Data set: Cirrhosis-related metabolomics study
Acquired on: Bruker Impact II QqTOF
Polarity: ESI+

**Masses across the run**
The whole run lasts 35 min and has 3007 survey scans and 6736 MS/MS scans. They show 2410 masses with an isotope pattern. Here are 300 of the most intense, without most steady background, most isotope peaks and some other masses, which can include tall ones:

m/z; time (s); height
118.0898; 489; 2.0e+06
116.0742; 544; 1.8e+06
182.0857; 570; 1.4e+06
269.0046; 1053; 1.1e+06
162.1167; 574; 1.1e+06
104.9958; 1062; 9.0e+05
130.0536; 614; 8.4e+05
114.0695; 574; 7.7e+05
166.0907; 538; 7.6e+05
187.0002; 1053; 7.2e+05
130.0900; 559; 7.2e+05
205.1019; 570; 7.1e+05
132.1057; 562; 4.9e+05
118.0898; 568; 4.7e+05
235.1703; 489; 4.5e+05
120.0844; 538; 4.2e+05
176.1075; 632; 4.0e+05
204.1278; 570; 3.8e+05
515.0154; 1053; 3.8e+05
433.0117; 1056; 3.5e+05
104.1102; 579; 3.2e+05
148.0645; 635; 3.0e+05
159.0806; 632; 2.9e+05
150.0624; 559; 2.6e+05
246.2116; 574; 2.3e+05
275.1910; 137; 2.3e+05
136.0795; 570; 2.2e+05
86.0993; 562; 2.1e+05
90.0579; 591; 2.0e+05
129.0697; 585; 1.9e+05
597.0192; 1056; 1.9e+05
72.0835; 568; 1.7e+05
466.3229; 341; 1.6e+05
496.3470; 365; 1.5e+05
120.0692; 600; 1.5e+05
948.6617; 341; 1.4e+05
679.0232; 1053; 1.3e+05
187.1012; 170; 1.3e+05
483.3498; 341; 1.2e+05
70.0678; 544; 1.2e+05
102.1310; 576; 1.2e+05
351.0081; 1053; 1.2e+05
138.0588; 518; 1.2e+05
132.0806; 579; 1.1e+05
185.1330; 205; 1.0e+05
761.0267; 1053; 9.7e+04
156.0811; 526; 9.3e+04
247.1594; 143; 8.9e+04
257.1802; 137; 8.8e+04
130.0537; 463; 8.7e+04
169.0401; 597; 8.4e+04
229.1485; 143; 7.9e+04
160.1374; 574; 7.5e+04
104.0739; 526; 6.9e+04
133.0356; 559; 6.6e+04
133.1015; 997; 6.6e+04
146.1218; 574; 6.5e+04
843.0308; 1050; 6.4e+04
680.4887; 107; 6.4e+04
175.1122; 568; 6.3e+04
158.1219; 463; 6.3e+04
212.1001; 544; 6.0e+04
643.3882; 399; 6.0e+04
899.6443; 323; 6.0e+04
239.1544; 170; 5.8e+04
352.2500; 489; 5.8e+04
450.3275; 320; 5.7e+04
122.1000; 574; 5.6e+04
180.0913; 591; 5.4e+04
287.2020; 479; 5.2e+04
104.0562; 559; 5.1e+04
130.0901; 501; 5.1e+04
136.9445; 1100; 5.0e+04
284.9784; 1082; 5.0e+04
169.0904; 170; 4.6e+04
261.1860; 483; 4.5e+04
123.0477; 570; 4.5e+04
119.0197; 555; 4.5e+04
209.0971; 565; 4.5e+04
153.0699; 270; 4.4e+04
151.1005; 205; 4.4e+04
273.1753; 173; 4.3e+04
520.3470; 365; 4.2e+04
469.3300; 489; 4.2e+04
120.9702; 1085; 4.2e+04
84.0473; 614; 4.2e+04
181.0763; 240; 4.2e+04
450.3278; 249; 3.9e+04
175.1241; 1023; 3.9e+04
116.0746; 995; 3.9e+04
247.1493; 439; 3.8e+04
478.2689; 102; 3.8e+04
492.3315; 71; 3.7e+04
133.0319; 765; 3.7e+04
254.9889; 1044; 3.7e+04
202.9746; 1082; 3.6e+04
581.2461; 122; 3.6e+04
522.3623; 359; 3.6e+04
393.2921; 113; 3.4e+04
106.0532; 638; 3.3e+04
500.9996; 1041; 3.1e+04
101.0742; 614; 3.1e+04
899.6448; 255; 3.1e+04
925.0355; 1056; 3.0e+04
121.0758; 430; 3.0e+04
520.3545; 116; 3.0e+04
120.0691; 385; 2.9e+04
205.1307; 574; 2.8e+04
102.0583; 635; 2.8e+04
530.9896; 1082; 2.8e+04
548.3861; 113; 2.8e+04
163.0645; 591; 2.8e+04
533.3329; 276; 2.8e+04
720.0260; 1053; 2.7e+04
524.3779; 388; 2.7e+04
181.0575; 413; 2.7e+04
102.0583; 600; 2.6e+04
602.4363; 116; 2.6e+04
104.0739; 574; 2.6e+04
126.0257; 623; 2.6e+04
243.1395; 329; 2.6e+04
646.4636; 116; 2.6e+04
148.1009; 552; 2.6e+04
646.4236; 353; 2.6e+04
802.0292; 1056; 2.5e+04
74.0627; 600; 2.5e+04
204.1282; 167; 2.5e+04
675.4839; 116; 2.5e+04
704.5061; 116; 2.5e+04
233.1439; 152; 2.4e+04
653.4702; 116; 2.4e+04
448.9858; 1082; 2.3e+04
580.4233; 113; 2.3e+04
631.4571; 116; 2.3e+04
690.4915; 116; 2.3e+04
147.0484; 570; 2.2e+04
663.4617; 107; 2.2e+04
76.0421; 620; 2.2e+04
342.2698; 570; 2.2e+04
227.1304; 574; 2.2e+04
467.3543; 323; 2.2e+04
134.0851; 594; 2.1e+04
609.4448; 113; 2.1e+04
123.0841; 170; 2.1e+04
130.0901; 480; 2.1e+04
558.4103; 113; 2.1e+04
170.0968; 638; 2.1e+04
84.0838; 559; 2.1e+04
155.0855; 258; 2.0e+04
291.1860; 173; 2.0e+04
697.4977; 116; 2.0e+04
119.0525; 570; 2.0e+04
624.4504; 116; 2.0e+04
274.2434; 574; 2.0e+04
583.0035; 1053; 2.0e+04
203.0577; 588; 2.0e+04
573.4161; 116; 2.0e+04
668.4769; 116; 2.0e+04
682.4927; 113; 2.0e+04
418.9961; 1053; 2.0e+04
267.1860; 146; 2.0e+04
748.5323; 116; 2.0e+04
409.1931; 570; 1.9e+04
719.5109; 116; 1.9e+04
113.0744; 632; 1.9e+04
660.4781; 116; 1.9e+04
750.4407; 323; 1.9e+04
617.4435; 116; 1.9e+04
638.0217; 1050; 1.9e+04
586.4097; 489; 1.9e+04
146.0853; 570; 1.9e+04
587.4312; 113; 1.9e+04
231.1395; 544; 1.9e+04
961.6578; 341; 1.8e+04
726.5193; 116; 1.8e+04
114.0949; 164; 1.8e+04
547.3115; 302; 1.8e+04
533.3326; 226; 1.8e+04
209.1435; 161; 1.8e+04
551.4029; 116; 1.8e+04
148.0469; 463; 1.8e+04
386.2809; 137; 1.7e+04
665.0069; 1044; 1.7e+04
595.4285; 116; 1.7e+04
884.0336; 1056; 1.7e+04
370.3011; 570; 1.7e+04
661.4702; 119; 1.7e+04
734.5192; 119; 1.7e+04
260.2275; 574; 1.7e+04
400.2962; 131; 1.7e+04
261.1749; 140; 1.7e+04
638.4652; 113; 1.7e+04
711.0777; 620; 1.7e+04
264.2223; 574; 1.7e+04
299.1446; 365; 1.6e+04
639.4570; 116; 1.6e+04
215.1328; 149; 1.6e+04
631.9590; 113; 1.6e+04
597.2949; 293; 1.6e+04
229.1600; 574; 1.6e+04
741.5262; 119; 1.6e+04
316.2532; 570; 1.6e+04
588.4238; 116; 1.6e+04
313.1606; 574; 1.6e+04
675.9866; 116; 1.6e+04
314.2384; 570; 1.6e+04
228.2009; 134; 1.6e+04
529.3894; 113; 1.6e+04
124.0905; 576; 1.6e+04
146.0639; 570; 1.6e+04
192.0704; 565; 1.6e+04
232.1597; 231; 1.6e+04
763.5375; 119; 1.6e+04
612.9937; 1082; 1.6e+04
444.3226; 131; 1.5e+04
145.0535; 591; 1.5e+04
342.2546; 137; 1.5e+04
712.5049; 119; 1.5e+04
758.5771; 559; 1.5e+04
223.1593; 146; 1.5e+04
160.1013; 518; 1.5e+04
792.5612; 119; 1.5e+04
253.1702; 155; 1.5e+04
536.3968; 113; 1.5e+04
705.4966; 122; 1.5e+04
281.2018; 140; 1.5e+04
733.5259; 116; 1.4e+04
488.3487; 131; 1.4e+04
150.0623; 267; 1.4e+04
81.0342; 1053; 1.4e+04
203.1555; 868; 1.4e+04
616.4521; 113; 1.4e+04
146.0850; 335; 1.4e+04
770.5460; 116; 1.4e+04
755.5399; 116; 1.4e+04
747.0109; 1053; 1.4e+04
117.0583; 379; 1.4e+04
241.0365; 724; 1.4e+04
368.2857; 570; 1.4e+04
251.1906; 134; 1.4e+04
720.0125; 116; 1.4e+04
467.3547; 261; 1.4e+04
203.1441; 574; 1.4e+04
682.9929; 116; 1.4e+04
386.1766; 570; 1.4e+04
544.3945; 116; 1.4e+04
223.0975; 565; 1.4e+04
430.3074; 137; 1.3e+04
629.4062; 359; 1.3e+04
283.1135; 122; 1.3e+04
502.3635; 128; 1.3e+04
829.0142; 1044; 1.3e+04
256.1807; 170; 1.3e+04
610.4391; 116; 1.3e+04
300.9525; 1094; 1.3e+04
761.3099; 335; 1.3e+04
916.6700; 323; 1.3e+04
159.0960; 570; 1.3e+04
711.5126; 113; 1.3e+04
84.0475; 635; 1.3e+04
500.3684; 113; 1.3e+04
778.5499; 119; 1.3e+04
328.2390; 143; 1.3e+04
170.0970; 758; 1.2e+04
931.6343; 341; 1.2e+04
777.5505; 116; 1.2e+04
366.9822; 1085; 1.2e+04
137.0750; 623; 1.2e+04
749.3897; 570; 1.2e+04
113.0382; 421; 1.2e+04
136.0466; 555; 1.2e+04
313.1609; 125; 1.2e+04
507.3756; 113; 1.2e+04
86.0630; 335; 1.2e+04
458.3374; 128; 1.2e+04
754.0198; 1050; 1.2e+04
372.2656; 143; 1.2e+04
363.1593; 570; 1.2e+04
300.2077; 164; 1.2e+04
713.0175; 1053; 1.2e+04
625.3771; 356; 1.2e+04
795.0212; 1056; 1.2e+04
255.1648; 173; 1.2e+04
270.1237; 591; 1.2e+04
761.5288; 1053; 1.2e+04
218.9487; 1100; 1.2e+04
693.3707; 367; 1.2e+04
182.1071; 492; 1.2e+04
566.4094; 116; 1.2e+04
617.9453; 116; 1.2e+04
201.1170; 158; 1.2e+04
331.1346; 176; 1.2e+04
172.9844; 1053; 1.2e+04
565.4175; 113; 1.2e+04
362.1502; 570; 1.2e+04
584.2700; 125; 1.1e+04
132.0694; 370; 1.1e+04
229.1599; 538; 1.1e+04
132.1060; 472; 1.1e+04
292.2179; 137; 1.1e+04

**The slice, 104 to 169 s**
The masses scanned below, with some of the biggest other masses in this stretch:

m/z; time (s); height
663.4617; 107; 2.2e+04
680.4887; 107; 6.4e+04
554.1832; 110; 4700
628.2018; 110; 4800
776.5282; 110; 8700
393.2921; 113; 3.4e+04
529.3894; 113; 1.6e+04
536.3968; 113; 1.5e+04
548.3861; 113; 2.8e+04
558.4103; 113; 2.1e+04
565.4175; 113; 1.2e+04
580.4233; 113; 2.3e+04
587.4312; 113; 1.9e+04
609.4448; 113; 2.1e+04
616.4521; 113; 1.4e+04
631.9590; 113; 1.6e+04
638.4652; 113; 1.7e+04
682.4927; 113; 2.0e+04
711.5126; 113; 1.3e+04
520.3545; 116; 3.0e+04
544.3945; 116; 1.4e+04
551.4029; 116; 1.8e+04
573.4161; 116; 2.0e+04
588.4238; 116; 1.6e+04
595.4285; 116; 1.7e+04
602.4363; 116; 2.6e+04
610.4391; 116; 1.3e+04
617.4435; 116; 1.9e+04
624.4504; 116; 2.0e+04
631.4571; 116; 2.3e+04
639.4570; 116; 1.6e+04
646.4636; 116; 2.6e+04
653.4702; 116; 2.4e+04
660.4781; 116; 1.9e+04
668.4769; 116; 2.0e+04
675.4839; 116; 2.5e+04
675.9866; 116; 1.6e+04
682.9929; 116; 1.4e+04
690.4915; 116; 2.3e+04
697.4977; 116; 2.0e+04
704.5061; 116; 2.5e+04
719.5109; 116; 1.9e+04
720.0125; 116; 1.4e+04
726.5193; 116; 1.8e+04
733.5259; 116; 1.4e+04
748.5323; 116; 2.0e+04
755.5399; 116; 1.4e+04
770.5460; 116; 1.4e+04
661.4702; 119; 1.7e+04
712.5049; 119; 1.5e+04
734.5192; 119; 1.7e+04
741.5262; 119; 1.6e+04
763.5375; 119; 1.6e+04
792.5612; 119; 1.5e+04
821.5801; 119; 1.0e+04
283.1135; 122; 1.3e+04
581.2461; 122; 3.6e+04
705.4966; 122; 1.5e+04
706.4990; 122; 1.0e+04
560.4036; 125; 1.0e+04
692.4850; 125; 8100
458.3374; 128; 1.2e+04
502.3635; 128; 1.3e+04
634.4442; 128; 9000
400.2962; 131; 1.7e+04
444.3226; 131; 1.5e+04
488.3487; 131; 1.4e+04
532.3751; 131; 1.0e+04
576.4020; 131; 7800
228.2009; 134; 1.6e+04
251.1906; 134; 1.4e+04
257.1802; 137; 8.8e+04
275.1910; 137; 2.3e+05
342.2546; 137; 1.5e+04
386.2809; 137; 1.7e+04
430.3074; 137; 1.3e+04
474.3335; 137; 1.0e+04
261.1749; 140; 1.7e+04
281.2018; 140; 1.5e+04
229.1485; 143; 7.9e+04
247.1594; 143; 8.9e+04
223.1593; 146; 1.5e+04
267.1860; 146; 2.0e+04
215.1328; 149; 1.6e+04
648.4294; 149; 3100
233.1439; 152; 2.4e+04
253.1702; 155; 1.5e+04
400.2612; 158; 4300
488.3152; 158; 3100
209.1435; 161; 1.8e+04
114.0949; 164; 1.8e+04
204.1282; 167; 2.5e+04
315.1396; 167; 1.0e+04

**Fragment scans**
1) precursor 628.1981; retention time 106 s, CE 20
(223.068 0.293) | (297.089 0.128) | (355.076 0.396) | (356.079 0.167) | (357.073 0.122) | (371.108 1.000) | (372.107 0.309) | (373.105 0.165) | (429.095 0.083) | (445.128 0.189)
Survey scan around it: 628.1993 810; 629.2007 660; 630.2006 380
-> Likely siloxane background ion. This scan alone may not settle the call. Estimated probability 0.93.

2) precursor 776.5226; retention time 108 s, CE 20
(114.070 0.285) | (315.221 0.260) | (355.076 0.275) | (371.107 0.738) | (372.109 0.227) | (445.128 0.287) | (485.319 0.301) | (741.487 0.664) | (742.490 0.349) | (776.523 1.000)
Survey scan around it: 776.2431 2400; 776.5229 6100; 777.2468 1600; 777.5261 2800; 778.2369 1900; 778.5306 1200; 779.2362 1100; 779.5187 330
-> Best ion formula, uncertain: C42H76NNaO8P+. This spectrum alone may not be enough to confirm it. Estimated probability 0.69.

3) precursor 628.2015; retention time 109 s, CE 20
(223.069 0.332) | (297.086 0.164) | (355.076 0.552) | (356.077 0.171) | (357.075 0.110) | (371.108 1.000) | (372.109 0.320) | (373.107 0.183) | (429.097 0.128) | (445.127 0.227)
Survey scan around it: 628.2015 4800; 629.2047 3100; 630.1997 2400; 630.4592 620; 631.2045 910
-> Likely siloxane background ion. This scan alone may not settle the call. Estimated probability 0.93.

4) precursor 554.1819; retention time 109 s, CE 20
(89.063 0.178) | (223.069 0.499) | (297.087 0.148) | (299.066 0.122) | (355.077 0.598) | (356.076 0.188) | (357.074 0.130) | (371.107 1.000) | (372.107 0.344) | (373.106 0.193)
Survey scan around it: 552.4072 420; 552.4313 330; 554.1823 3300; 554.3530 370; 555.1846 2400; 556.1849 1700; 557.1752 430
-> Likely siloxane background ion. This scan alone may not settle the call. Estimated probability 0.93.

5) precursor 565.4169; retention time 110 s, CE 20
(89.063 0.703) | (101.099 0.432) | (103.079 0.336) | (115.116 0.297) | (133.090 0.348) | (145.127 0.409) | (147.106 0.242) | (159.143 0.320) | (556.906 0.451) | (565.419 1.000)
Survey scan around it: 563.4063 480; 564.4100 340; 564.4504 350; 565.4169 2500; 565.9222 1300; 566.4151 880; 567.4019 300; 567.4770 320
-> Likely multiply charged ion. This ion alone may not settle the call. Estimated probability 0.90.

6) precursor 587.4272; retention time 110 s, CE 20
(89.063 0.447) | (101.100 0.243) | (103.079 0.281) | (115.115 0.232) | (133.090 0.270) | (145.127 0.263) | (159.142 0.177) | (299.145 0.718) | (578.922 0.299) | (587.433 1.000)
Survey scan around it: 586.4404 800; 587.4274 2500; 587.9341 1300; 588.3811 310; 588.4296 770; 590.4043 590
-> Likely multiply charged ion. This ion alone may not settle the call. Estimated probability 0.90.

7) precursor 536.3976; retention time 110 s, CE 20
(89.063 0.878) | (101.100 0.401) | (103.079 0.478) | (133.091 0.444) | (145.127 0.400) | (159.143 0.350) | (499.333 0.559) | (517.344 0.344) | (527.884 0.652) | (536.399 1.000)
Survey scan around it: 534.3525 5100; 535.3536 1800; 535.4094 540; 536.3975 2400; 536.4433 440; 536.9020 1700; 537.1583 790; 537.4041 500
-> Likely multiply charged ion. This ion alone may not settle the call. Estimated probability 0.90.

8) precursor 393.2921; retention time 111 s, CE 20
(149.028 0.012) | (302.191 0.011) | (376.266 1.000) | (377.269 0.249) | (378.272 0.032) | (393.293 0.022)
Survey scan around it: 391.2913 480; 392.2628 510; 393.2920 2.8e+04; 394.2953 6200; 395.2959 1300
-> Ion formula C21H37N4O3+; adduct and structure open.

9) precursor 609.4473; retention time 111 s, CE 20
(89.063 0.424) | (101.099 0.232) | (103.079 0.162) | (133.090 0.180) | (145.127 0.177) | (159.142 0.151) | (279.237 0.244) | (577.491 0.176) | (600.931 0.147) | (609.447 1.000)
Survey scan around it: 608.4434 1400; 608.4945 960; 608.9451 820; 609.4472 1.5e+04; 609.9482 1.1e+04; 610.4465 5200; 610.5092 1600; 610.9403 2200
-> Likely multiply charged ion. This ion alone may not settle the call. Estimated probability 0.90.

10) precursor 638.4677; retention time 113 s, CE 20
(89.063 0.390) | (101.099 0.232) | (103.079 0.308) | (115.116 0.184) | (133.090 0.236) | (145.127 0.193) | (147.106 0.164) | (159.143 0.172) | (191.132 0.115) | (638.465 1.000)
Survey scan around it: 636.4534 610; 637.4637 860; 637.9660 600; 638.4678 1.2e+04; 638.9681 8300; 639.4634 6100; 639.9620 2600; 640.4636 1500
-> Likely multiply charged ion. This ion alone may not settle the call. Estimated probability 0.90.

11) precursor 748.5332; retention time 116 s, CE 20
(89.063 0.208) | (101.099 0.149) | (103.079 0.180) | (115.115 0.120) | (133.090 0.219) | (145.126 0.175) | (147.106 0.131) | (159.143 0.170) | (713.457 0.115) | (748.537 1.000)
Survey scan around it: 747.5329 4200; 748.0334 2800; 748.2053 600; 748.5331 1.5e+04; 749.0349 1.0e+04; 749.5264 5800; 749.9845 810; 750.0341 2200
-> Likely multiply charged ion. This ion alone may not settle the call. Estimated probability 0.90.

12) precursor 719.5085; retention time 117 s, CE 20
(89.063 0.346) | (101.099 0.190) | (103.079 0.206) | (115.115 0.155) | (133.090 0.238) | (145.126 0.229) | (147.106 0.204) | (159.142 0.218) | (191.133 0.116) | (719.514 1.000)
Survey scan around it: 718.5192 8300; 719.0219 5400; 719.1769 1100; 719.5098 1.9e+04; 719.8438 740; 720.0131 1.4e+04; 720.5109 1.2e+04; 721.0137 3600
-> Likely multiply charged ion. This ion alone may not settle the call. Estimated probability 0.90. The spectrum may be mixed.

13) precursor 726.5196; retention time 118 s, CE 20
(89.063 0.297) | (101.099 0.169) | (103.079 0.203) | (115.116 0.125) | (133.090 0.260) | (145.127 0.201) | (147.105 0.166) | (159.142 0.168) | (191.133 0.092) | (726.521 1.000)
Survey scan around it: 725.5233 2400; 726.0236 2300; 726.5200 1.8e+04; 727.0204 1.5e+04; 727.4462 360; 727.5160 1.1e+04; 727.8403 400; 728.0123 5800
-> Likely multiply charged ion. This ion alone may not settle the call. Estimated probability 0.90.

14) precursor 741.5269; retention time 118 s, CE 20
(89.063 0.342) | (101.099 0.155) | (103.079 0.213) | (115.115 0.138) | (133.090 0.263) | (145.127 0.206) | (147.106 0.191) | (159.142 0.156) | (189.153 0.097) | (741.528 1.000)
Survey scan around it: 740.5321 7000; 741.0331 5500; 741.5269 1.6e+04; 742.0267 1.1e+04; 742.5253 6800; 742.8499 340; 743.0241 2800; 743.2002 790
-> Likely multiply charged ion. This ion alone may not settle the call. Estimated probability 0.90. The spectrum may be mixed.

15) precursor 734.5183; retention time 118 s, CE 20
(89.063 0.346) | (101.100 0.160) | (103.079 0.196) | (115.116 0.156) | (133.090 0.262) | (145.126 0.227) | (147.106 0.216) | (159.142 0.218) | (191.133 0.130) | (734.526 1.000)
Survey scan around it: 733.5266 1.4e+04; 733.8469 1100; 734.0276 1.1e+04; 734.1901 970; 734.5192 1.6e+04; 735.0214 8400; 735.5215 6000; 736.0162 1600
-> Likely multiply charged ion. This ion alone may not settle the call. Estimated probability 0.90. The spectrum may be mixed.

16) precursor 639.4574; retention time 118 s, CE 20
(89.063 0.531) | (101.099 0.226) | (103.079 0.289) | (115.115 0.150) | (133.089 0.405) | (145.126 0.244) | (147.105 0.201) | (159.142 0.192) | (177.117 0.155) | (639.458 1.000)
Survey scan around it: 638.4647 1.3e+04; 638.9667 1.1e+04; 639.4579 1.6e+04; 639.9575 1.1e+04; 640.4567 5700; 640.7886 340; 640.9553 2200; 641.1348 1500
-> Likely multiply charged ion. This ion alone may not settle the call. Estimated probability 0.90. The spectrum may be mixed.

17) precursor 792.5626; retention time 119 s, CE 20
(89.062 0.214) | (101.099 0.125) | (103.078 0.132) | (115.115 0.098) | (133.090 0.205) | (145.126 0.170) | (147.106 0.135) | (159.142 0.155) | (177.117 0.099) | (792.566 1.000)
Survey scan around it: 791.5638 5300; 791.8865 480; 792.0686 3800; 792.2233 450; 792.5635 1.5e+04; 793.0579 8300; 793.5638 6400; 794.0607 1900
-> Likely multiply charged ion. This ion alone may not settle the call. Estimated probability 0.90.

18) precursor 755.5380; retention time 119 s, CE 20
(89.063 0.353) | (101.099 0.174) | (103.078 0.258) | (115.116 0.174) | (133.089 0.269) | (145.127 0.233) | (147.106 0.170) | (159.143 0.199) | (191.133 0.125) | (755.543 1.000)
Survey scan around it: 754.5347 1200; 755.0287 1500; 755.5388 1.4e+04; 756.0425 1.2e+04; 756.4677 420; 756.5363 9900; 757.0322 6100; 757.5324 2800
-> Likely multiply charged ion. This ion alone may not settle the call. Estimated probability 0.90.

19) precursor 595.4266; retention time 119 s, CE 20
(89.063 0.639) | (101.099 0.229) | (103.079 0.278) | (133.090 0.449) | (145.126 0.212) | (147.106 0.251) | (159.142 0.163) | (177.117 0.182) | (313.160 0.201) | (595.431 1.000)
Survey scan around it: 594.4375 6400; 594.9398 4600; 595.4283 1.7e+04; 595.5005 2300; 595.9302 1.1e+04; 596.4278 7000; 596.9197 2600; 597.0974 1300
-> Likely multiply charged ion. This ion alone may not settle the call. Estimated probability 0.90. The spectrum may be mixed.

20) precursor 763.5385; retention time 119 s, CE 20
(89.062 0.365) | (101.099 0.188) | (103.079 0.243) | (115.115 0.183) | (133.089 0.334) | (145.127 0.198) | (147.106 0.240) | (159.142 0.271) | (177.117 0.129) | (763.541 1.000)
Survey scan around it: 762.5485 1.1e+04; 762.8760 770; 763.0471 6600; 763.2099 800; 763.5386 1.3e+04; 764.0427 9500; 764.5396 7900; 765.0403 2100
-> Likely multiply charged ion. This ion alone may not settle the call. Estimated probability 0.90. The spectrum may be mixed.

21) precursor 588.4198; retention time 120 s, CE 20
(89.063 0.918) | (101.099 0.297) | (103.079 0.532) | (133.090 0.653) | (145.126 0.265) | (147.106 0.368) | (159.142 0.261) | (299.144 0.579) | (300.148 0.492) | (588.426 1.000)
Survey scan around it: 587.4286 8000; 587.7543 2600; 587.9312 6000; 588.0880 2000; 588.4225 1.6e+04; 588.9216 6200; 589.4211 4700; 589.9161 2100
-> Likely multiply charged ion. This ion alone may not settle the call. Estimated probability 0.90. The spectrum may be mixed.

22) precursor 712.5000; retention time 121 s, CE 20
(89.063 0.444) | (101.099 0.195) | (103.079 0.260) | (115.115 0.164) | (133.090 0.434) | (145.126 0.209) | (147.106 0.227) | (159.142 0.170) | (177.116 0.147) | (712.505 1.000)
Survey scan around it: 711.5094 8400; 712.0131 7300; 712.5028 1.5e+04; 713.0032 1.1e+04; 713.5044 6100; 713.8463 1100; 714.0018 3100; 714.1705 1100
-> Likely multiply charged ion. This ion alone may not settle the call. Estimated probability 0.90. The spectrum may be mixed.

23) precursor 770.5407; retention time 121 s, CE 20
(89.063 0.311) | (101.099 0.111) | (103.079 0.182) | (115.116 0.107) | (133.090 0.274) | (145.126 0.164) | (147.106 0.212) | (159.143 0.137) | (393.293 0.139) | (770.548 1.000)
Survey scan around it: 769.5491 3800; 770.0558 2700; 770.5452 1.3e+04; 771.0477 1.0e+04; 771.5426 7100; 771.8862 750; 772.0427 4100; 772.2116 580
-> Likely multiply charged ion. This ion alone may not settle the call. Estimated probability 0.90.

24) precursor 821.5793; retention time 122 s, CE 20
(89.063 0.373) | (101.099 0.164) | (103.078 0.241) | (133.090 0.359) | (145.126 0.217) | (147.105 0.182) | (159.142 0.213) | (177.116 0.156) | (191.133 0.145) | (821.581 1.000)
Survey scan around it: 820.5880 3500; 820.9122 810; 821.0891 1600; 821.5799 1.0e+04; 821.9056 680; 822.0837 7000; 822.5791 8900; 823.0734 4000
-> Likely multiply charged ion. This ion alone may not settle the call. Estimated probability 0.90. The spectrum may be mixed.

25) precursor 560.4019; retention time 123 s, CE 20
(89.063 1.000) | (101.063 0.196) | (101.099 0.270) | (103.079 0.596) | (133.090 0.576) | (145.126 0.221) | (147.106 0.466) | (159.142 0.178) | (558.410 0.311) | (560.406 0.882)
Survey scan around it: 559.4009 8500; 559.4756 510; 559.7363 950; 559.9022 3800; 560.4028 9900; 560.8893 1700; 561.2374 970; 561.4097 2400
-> Ion formula C26H58NO11+; adduct and structure open. This scan alone may not settle the call. Much of the strong signal is not assigned to this ion.

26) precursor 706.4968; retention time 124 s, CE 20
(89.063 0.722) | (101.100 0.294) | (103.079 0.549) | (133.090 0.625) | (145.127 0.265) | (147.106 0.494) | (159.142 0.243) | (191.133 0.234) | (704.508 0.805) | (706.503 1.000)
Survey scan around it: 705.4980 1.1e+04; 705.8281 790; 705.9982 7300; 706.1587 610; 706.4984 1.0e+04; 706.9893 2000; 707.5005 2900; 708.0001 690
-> Best ion formula, uncertain: C33H72NO14+. The spectrum may be mixed.

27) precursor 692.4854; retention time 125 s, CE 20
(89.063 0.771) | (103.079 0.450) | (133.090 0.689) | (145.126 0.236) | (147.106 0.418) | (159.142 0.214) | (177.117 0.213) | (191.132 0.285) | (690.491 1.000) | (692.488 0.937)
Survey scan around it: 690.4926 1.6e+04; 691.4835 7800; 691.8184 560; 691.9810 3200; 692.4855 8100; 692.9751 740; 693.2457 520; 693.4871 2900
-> Best ion formula, uncertain: C32H70NO14+. This scan alone may not settle the call.

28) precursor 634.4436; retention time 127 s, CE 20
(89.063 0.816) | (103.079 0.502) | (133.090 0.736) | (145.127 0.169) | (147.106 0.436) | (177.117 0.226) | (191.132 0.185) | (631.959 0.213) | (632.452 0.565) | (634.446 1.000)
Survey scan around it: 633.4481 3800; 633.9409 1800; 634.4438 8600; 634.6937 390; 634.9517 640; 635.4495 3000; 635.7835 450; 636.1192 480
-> Ion formula C29H64NO13+; adduct and structure open. This scan alone may not settle the call.

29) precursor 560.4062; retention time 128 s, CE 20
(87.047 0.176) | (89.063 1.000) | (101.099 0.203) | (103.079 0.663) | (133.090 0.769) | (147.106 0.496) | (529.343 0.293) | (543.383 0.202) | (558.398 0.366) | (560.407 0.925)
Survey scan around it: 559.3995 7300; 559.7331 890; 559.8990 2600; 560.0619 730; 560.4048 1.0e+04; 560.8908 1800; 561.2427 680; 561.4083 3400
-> Ion formula C26H58NO11+; adduct and structure open. This scan alone may not settle the call.

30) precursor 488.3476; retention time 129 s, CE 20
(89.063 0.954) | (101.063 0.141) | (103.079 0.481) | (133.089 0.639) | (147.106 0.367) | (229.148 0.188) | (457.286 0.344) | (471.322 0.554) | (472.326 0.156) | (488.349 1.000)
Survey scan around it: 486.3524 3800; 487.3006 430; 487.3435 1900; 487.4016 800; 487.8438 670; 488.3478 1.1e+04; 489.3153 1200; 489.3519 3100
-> Best ion formula, uncertain: C22H50NO10+.

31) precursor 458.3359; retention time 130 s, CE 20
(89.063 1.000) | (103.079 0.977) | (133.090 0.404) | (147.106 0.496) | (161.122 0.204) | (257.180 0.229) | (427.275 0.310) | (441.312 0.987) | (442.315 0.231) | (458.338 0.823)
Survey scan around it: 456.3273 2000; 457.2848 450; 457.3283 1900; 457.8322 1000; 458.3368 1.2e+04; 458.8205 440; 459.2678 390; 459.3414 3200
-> Ion formula C21H48NO9+; adduct and structure open. This scan alone may not settle the call.

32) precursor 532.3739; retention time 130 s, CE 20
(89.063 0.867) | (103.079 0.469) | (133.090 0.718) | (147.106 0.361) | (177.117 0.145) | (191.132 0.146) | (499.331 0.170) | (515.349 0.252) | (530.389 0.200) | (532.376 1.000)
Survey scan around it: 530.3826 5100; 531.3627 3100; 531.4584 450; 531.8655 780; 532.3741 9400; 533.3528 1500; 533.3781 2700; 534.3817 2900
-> Ion formula C24H54NO11+; adduct and structure open.

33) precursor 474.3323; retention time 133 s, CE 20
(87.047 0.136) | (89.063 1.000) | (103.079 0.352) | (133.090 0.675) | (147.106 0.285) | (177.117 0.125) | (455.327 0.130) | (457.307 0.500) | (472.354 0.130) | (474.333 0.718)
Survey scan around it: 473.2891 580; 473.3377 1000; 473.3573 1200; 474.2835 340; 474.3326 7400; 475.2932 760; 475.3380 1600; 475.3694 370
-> Ion formula C21H48NO10+; adduct and structure open. This scan alone may not settle the call.

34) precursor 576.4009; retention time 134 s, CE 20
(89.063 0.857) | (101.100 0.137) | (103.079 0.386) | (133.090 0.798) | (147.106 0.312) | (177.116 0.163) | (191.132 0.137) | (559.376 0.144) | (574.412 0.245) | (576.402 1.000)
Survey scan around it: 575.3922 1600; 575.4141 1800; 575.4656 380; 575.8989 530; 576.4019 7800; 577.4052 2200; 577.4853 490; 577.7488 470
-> Best ion formula, uncertain: C26H58NO12+. This scan alone may not settle the call.

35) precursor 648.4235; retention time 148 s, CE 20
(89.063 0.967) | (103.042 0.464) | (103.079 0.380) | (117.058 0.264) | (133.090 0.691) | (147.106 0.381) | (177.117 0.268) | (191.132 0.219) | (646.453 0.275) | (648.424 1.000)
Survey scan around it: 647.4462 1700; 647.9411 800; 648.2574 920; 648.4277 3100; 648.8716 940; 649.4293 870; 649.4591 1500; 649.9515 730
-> Ion formula C29H62NO14+; adduct and structure open. Estimated probability 0.99. Likely class: Carboxylic acids and derivatives. The spectrum may be mixed.

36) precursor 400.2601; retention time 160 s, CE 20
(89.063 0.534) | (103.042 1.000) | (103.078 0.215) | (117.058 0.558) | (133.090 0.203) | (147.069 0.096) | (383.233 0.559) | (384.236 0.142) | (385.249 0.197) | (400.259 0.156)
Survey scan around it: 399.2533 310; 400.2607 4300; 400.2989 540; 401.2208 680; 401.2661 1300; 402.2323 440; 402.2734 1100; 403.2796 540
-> Best ion formula, uncertain: C17H38NO9+. Estimated probability 0.63.

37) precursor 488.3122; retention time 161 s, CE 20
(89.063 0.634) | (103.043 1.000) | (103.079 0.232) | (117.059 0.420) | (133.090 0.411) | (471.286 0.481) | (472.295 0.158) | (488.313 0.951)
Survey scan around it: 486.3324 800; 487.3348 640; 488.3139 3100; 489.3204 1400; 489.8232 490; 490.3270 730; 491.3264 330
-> Best ion formula, uncertain: C21H46NO11+. This scan alone may not settle the call. Estimated probability 0.88.

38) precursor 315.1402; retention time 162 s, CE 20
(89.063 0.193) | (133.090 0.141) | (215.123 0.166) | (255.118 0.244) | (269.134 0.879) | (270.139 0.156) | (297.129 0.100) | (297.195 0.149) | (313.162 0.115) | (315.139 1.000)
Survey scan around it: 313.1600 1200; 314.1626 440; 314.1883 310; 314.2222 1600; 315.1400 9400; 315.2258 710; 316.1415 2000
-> Best ion formula, uncertain: C13H24NaO7+. This ion alone may not settle the call. Estimated probability 0.53.
Annotated peaks:
  215.123: C9H20NaO4+
  255.118: C11H20NaO5+
  269.134: C12H22NaO5+
  297.129: C13H22NaO6+
  315.139: C13H24NaO7+ (precursor)

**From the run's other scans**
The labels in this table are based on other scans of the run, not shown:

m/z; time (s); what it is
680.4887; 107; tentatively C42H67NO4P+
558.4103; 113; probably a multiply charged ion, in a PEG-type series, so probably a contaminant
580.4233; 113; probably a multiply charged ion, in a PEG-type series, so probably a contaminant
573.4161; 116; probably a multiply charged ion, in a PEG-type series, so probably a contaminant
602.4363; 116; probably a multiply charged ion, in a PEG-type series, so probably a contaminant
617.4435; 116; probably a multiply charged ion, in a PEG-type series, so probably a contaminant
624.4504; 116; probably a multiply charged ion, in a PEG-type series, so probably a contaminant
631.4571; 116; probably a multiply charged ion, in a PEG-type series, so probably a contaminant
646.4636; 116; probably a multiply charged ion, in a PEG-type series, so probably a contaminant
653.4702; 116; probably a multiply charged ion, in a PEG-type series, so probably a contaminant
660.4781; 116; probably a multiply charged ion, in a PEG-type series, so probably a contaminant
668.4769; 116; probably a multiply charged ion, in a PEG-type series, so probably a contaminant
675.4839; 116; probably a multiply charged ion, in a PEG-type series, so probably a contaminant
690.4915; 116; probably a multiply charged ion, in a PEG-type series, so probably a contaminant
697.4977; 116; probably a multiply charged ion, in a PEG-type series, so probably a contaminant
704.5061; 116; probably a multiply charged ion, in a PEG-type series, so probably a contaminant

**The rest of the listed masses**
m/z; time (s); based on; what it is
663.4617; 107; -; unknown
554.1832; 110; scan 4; probably a siloxane background ion
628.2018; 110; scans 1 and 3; probably a siloxane background ion
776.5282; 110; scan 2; tentatively C42H76NNaO8P+
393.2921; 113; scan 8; probably C21H37N4O3+
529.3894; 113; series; probably an ethoxylated polymer, one of a series 44.026 Da apart in neutral mass
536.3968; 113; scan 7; probably a multiply charged ion, in a PEG-type series, so probably a contaminant
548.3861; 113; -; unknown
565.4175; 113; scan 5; probably a multiply charged ion, in a PEG-type series, so probably a contaminant
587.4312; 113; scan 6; probably a multiply charged ion, in a PEG-type series, so probably a contaminant
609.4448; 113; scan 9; probably a multiply charged ion, in a PEG-type series, so probably a contaminant
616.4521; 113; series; probably an ethoxylated polymer, one of a series 44.026 Da apart in neutral mass
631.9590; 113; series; probably an ethoxylated polymer, one of a series 44.026 Da apart in neutral mass
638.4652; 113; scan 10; probably a multiply charged ion, in a PEG-type series, so probably a contaminant
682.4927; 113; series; probably an ethoxylated polymer, one of a series 44.026 Da apart in neutral mass
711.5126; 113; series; probably an ethoxylated polymer, one of a series 44.026 Da apart in neutral mass
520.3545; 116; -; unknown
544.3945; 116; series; probably an ethoxylated polymer, one of a series 44.026 Da apart in neutral mass
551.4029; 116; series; probably an ethoxylated polymer, one of a series 44.026 Da apart in neutral mass
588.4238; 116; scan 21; probably a multiply charged ion, in a PEG-type series, so probably a contaminant
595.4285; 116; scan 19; probably a multiply charged ion, in a PEG-type series, so probably a contaminant
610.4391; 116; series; probably an ethoxylated polymer, one of a series 44.026 Da apart in neutral mass
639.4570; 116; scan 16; probably a multiply charged ion, in a PEG-type series, so probably a contaminant
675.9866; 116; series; probably an ethoxylated polymer, one of a series 44.026 Da apart in neutral mass
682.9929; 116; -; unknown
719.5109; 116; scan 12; probably a multiply charged ion, in a PEG-type series, so probably a contaminant
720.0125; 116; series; probably an ethoxylated polymer, one of a series 44.026 Da apart in neutral mass
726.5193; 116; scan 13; probably a multiply charged ion, in a PEG-type series, so probably a contaminant
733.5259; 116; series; probably an ethoxylated polymer, one of a series 44.026 Da apart in neutral mass
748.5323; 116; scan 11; probably a multiply charged ion, in a PEG-type series, so probably a contaminant
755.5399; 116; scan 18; probably a multiply charged ion, in a PEG-type series, so probably a contaminant
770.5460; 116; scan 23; probably a multiply charged ion, in a PEG-type series, so probably a contaminant
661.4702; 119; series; probably an ethoxylated polymer, one of a series 44.026 Da apart in neutral mass
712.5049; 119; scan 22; probably a multiply charged ion, in a PEG-type series, so probably a contaminant
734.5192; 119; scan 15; probably a multiply charged ion, in a PEG-type series, so probably a contaminant
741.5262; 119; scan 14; probably a multiply charged ion, in a PEG-type series, so probably a contaminant
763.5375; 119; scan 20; probably a multiply charged ion, in a PEG-type series, so probably a contaminant
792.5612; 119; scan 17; probably a multiply charged ion, in a PEG-type series, so probably a contaminant
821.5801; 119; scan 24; probably a multiply charged ion, in a PEG-type series, so probably a contaminant
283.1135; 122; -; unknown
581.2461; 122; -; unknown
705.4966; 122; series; probably an ethoxylated polymer, one of a series 44.026 Da apart in neutral mass
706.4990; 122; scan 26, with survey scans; probably an isotope peak of 705.4966, and not the ion that its scan alone suggests
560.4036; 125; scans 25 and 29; probably C26H58NO11+ (the spectrum may be mixed), in a PEG-type series, so probably a contaminant
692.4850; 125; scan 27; tentatively C32H70NO14+
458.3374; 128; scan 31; probably C21H48NO9+, in a PEG-type series, so probably a contaminant
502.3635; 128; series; probably an ethoxylated polymer, one of a series 44.026 Da apart in neutral mass
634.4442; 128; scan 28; probably C29H64NO13+, in a PEG-type series, so probably a contaminant
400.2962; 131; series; probably an ethoxylated polymer, one of a series 44.026 Da apart in neutral mass
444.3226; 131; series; probably an ethoxylated polymer, one of a series 44.026 Da apart in neutral mass
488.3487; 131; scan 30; tentatively C22H50NO10+, in a PEG-type series, so probably a contaminant
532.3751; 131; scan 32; probably C24H54NO11+, in a PEG-type series, so probably a contaminant
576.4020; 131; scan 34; tentatively C26H58NO12+, in a PEG-type series, so probably a contaminant
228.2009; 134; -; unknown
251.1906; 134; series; probably an ethoxylated polymer, one of a series 44.026 Da apart in neutral mass
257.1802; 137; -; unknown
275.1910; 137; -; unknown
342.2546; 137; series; probably an ethoxylated polymer, one of a series 44.026 Da apart in neutral mass
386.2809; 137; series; probably an ethoxylated polymer, one of a series 44.026 Da apart in neutral mass
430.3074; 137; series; probably an ethoxylated polymer, one of a series 44.026 Da apart in neutral mass
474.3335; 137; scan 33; probably C21H48NO10+, in a PEG-type series, so probably a contaminant
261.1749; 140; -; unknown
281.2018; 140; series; probably an ethoxylated polymer, one of a series 44.026 Da apart in neutral mass
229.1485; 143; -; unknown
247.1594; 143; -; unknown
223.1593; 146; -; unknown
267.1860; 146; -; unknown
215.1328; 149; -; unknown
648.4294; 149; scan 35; C29H62NO14+ (the spectrum may be mixed), in a PEG-type series, so probably a contaminant
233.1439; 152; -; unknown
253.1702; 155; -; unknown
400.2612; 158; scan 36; tentatively C17H38NO9+, in a PEG-type series, so probably a contaminant
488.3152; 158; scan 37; tentatively C21H46NO11+, in a PEG-type series, so probably a contaminant
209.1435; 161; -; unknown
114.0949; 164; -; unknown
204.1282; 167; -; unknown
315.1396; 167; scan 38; tentatively C13H24NaO7+